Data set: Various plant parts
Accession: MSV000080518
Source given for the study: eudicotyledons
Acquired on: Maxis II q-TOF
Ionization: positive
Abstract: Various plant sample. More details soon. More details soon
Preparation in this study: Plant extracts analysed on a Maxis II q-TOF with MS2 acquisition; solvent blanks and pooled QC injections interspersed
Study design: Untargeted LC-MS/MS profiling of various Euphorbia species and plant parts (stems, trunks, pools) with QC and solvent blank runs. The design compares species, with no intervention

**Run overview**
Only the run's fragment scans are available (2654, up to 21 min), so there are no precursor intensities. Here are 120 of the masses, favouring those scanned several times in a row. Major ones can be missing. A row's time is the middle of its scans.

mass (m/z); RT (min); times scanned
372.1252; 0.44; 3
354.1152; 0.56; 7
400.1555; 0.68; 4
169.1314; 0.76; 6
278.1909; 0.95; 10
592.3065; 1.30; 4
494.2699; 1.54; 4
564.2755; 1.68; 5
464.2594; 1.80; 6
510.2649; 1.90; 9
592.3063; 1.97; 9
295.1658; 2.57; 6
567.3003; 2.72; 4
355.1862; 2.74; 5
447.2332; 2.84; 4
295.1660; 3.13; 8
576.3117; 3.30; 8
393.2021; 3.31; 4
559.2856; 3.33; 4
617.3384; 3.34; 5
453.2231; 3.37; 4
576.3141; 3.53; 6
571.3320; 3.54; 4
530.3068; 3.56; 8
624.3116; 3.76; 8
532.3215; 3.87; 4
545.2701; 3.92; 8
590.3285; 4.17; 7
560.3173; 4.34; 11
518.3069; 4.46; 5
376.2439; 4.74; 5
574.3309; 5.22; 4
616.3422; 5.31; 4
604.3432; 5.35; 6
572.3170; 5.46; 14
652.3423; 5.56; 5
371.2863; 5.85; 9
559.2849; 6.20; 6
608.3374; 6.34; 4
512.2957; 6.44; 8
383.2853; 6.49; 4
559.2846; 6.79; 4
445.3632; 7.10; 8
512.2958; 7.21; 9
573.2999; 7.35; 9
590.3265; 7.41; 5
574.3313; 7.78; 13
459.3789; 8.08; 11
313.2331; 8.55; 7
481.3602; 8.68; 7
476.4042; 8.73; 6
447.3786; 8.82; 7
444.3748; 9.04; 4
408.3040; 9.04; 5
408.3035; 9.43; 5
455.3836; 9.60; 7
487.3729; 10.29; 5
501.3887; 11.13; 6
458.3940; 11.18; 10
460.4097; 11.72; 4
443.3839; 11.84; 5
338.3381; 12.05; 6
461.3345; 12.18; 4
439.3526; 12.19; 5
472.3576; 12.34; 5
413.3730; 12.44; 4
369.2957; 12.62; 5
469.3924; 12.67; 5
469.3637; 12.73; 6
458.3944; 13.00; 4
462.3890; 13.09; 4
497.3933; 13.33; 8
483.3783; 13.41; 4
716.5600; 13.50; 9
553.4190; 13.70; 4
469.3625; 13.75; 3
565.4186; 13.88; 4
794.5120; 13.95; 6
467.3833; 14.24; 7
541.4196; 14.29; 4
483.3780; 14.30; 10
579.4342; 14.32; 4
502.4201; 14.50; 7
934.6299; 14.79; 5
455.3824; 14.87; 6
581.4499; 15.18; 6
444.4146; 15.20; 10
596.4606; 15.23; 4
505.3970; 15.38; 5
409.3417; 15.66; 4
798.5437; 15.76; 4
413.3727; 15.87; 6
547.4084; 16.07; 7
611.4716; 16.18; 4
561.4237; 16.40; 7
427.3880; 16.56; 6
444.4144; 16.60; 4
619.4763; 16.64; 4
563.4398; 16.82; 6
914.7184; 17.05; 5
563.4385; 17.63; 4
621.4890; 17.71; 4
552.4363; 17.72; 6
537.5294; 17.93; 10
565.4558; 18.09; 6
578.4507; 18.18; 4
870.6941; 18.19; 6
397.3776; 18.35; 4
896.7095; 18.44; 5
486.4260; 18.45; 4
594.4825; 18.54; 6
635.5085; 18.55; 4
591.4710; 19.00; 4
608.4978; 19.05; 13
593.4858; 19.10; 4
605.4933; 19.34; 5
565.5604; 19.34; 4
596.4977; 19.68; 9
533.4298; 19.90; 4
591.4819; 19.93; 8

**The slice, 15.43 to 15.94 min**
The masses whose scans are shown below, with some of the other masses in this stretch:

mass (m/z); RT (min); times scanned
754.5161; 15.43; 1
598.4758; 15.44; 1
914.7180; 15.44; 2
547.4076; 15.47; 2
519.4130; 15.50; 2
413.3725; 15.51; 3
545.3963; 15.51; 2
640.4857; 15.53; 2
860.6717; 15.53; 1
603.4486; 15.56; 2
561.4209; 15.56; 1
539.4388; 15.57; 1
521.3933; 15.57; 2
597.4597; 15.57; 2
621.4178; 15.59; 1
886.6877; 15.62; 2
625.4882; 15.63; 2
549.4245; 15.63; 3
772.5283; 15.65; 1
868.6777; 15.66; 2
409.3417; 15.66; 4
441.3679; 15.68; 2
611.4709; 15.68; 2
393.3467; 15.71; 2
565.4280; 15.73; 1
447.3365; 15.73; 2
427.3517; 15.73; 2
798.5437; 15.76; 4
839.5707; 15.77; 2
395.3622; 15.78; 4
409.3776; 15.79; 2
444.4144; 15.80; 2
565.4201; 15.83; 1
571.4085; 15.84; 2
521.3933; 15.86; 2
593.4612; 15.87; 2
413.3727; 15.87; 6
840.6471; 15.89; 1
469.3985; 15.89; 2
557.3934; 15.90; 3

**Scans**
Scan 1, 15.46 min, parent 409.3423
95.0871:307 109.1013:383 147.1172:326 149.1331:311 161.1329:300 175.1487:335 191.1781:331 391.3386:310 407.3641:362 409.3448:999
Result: Best ion formula, uncertain: C29H45O+. This scan alone may not settle the call.
Fragment ions:
95.0871 = C7H11+
109.1013 = C8H13+
147.1172 = C11H15+
391.3386 = C29H43+ (loss of H2O)
409.3448 = C29H45O+ (precursor)

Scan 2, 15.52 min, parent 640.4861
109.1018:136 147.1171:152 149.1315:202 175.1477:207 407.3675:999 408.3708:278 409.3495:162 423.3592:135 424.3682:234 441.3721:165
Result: By mass alone: 109.1018 C8H13+.

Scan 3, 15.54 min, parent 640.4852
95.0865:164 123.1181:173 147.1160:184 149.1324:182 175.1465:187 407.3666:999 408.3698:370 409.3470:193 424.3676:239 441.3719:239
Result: By mass alone: 95.0865 C7H11+.

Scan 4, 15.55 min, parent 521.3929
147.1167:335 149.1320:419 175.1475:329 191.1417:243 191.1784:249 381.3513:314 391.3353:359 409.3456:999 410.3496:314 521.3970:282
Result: Candidate ion formulas, none certain: C30H53N2O5+ 0.18.

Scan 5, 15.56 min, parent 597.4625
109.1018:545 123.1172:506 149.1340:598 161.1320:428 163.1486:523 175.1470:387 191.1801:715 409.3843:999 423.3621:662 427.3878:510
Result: By mass alone: 109.1018 C8H13+. Candidate ion formulas, none certain: C42H61O2+ 0.17.

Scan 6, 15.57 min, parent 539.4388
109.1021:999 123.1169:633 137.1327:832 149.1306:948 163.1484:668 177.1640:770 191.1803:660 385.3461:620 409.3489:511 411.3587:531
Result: By mass alone: 137.1327 C10H17+, 109.1021 C8H13+. Candidate ion formulas, none certain: C31H59N2O5+ 0.10.

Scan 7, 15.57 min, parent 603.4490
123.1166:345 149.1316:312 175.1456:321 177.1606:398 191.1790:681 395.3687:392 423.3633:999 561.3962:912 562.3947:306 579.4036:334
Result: Mass differences fit C3H6 to 561.3962.

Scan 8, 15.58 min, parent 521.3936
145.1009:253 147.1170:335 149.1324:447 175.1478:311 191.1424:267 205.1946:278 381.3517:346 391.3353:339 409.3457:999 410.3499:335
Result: Candidate ion formulas, none certain: C30H53N2O5+ 0.20.

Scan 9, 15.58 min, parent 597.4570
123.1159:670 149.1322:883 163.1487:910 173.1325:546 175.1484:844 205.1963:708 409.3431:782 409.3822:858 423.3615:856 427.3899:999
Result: No confident match or formula.

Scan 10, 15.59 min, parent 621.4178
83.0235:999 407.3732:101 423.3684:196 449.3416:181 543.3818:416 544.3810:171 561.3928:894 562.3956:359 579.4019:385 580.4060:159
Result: Mass differences fit C2H2O to 579.4019, C2H4O2 to 561.3928. By mass alone: 83.0235 C3H3N2O+.

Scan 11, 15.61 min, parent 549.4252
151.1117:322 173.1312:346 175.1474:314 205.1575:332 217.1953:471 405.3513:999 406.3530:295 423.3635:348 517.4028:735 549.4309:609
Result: Mass differences fit CH4O to 517.4028. Candidate ion formulas, none certain: C30H62O6P+ 0.30; C32H57N2O5+ 0.22.

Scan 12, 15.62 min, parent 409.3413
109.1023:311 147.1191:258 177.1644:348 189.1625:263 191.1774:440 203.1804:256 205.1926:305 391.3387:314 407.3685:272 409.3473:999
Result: By mass alone: 109.1023 C8H13+.

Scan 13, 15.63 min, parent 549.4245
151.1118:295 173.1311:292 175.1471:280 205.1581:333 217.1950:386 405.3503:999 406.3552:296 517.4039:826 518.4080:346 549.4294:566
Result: Candidate ion formulas, none certain: C30H62O6P+ 0.18; C32H57N2O5+ 0.11.

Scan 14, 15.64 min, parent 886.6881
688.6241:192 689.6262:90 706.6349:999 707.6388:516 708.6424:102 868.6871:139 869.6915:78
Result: Tentatively the lipid HexCer 44:2;O5 (C50H95NO11, [M+H]+). This scan alone may not settle the call.
Fragment ions:
688.6241 = C44H82NO4+
706.6349 = C44H84NO5+
868.6871 = C50H94NO10+ (loss of H2O)

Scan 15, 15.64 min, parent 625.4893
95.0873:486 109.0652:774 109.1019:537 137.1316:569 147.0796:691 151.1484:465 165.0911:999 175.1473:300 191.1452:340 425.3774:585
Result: By mass alone: 151.1484 C11H19+, 109.1019 C8H13+. Candidate ion formulas, none certain: C40H65O5+ 0.08.

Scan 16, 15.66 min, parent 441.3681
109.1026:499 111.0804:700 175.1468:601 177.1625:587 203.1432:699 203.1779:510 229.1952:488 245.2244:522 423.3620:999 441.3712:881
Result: Composition C30H49O2+; not identified further. This scan alone may not settle the call.
Fragment ions:
109.1026 = C8H13+
111.0804 = C7H11O+
177.1625 = C13H21+
203.1432 = C14H19O+
203.1779 = C15H23+
229.1952 = C17H25+
245.2244 = C18H29+
423.3620 = C30H47O+ (loss of H2O)
441.3712 = C30H49O2+ (precursor)

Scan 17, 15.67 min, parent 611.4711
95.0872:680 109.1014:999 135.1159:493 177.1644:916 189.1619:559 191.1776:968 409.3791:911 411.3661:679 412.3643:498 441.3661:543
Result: Best ion formula, uncertain: C39H63O5+. This ion alone may not settle the call.
Fragment ions:
95.0872 = C7H11+
109.1014 = C8H13+
177.1644 = C13H21+
189.1619 = C14H21+
409.3791 = C30H49+
411.3661 = C29H47O+

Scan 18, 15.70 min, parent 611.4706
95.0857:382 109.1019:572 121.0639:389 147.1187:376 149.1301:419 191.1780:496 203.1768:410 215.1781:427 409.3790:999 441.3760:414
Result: Best ion formula, uncertain: C39H63O5+. This ion alone may not settle the call.
Fragment ions:
95.0857 = C7H11+
109.1019 = C8H13+
121.0639 = C8H9O+
203.1768 = C15H23+
215.1781 = C16H23+
409.3790 = C30H49+
441.3760 = C30H49O2+

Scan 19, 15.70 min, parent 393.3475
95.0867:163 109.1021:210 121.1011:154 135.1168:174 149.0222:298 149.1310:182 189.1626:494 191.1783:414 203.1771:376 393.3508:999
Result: Best ion formula, uncertain: C29H45+.
Fragment ions:
95.0867 = C7H11+
109.1021 = C8H13+
189.1626 = C14H21+
203.1771 = C15H23+
393.3508 = C29H45+ (precursor)

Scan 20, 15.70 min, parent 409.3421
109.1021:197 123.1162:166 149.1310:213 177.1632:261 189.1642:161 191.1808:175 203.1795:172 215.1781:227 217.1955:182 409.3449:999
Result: Composition C29H45O+; not identified further.
Fragment ions:
109.1021 = C8H13+
177.1632 = C13H21+
189.1642 = C14H21+
203.1795 = C15H23+
215.1781 = C16H23+
217.1955 = C16H25+
409.3449 = C29H45O+ (precursor)
Possible structures for C29H44O [M+H]+ (probability):
24-Norursa-3,12-dien-11-one, CC1=CCCC2(C)C1CCC1(C)C2C(=O)C=C2C3C(C)C(C)CCC3(C)CCC21C, p=0.08
CC1(C)CCC2=C(C1)C1=CCC3C4(C)CCC(=O)C(C)(C)C4CCC3(C)C1(C)CC2 (in silico), p=0.03
not listed, p=0.89

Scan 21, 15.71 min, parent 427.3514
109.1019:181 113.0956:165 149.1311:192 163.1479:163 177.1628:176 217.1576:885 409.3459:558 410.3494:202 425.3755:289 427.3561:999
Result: Ion C29H47O2+, likely [M+H]+ of C29H46O2; structure open. This scan alone may not settle the call.
Fragment ions:
109.1019 = C8H13+
113.0956 = C7H13O+
177.1628 = C13H21+
217.1576 = C15H21O+
409.3459 = C29H45O+ (loss of H2O)
427.3561 = C29H47O2+ (precursor)

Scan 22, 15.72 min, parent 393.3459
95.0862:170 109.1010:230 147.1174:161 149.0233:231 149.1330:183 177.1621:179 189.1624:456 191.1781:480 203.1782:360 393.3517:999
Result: Best ion formula, uncertain: C29H45+.
Fragment ions:
95.0862 = C7H11+
109.1010 = C8H13+
147.1174 = C11H15+
177.1621 = C13H21+
189.1624 = C14H21+
203.1782 = C15H23+
393.3517 = C29H45+ (precursor)

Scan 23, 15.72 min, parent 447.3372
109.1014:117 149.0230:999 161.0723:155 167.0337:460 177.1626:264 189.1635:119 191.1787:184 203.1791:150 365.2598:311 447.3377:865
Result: Best ion formula, uncertain: C30H48K+. This ion alone may not settle the call.

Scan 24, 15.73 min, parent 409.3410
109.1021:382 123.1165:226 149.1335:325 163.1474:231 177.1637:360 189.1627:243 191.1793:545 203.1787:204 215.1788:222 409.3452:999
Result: Best ion formula, uncertain: C29H45O+. May be an in-source fragment.
Fragment ions:
109.1021 = C8H13+
177.1637 = C13H21+
189.1627 = C14H21+
203.1787 = C15H23+
215.1788 = C16H23+
409.3452 = C29H45O+ (precursor)

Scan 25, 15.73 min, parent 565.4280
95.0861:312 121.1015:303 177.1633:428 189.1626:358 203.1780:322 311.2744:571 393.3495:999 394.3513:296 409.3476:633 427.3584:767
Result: Candidate ion formulas, none certain: C37H57O4+ 0.71. If C37H57O4+: fragments: 427.3584 C29H47O2+, 409.3476 C29H45O+, 393.3495 C29H45+, 311.2744 C23H35+, 203.1780 C15H23+, 189.1626 C14H21+, 177.1633 C13H21+, 95.0861 C7H11+.

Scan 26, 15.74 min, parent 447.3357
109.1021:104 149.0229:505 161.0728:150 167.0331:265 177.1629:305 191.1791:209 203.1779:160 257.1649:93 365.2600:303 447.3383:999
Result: By mass alone: 109.1021 C8H13+.

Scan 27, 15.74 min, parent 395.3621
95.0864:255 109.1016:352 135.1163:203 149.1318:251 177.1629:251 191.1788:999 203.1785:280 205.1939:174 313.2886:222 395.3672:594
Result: By mass alone: 109.1016 C8H13+, 95.0864 C7H11+. Candidate ion formulas, none certain: C24H47N2O2+ 0.34.

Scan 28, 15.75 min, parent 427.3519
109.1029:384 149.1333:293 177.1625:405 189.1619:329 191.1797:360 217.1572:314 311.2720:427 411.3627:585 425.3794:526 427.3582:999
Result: Best ion formula, uncertain: C29H47O2+. This scan alone may not settle the call.
Fragment ions:
109.1029 = C8H13+
177.1625 = C13H21+
189.1619 = C14H21+
217.1572 = C15H21O+
311.2720 = C23H35+
427.3582 = C29H47O2+ (precursor)

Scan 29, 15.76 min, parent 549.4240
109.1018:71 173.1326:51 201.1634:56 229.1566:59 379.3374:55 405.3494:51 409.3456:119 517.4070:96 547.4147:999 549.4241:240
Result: By mass alone: 109.1018 C8H13+. Candidate ion formulas, none certain: C32H57N2O5+ 0.18; C37H57O3+ 0.09.

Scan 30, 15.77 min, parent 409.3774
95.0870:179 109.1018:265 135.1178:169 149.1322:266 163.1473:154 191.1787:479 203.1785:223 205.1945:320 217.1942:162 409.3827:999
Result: Best ion formula, uncertain: C30H49+. This scan alone may not settle the call.
Fragment ions:
95.0870 = C7H11+
109.1018 = C8H13+
203.1785 = C15H23+
205.1945 = C15H25+
217.1942 = C16H25+
409.3827 = C30H49+ (precursor)

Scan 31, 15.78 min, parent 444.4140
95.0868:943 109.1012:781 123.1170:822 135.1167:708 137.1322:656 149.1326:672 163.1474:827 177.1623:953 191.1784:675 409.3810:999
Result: Ion C30H54NO+, likely [M+NH4]+ of C30H50O; structure open. This scan alone may not settle the call.
Fragment ions:
95.0868 = C7H11+
109.1012 = C8H13+
137.1322 = C10H17+
177.1623 = C13H21+
409.3810 = C30H49+ (loss of H2O + NH3)

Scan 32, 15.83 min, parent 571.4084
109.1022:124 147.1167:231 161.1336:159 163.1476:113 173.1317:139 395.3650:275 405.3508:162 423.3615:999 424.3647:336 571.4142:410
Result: By mass alone: 109.1022 C8H13+. Candidate ion formulas, none certain: C39H55O3+ 0.10; C34H55N2O5+ 0.09.

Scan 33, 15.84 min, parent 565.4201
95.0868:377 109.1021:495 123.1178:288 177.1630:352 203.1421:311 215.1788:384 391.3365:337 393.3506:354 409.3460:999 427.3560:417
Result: By mass alone: 109.1021 C8H13+, 95.0868 C7H11+. Candidate ion formulas, none certain: C30H62O7P+ 0.25; C32H57N2O6+ 0.18.

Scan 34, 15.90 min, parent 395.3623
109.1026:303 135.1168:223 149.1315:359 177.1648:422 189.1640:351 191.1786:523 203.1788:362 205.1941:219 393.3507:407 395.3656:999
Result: Best ion formula, uncertain: C29H47+. May be an in-source fragment.
Fragment ions:
109.1026 = C8H13+
177.1648 = C13H21+
189.1640 = C14H21+
203.1788 = C15H23+
205.1941 = C15H25+
395.3656 = C29H47+ (precursor)

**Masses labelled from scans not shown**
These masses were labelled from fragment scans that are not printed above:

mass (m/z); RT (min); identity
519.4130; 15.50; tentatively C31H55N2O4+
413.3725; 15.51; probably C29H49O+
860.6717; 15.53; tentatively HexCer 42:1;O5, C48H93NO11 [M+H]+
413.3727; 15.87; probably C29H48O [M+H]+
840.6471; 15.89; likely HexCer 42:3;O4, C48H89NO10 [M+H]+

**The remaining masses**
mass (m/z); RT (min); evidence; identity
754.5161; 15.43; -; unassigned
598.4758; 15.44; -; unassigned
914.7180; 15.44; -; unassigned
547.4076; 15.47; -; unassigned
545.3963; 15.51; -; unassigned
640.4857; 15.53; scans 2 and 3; unassigned
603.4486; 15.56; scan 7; unassigned
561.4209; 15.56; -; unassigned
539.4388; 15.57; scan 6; unassigned
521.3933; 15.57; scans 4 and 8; unassigned
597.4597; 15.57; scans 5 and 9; unassigned
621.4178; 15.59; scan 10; unassigned
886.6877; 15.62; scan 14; tentatively HexCer 44:2;O5, C50H95NO11 [M+H]+
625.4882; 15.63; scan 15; unassigned
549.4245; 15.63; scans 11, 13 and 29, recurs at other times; unassigned (perhaps background, or a peak's tail)
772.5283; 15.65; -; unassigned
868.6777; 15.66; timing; probably [M+H-H2O]+ of the molecule that gives 886.6877 (tentatively HexCer 44:2;O5)
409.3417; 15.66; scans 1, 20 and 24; tentatively C29H45O+
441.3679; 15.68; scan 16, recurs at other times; probably C30H49O2+ (perhaps background, or a peak's tail)
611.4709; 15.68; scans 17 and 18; tentatively C39H63O5+
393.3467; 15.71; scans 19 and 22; tentatively C29H45+
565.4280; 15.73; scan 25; unassigned
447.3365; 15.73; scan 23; tentatively C30H48K+
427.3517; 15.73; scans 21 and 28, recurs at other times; probably C29H46O2 [M+H]+ (perhaps background, or a peak's tail)
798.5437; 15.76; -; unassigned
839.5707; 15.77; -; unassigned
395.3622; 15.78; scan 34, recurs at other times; tentatively C29H47+ (perhaps background, or a peak's tail)
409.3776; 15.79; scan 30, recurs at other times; tentatively C30H49+ (perhaps background, or a peak's tail)
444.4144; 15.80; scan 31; probably C30H50O [M+NH4]+
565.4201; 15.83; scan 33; unassigned
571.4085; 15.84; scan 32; unassigned
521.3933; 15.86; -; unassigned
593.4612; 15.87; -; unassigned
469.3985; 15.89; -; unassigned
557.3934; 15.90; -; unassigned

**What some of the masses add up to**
- At 15.62 min, 2 masses probably come from one molecule, tentatively HexCer 44:2;O5 (C50H95NO11): 886.6877 [M+H]+ and 868.6777 [M+H-H2O]+.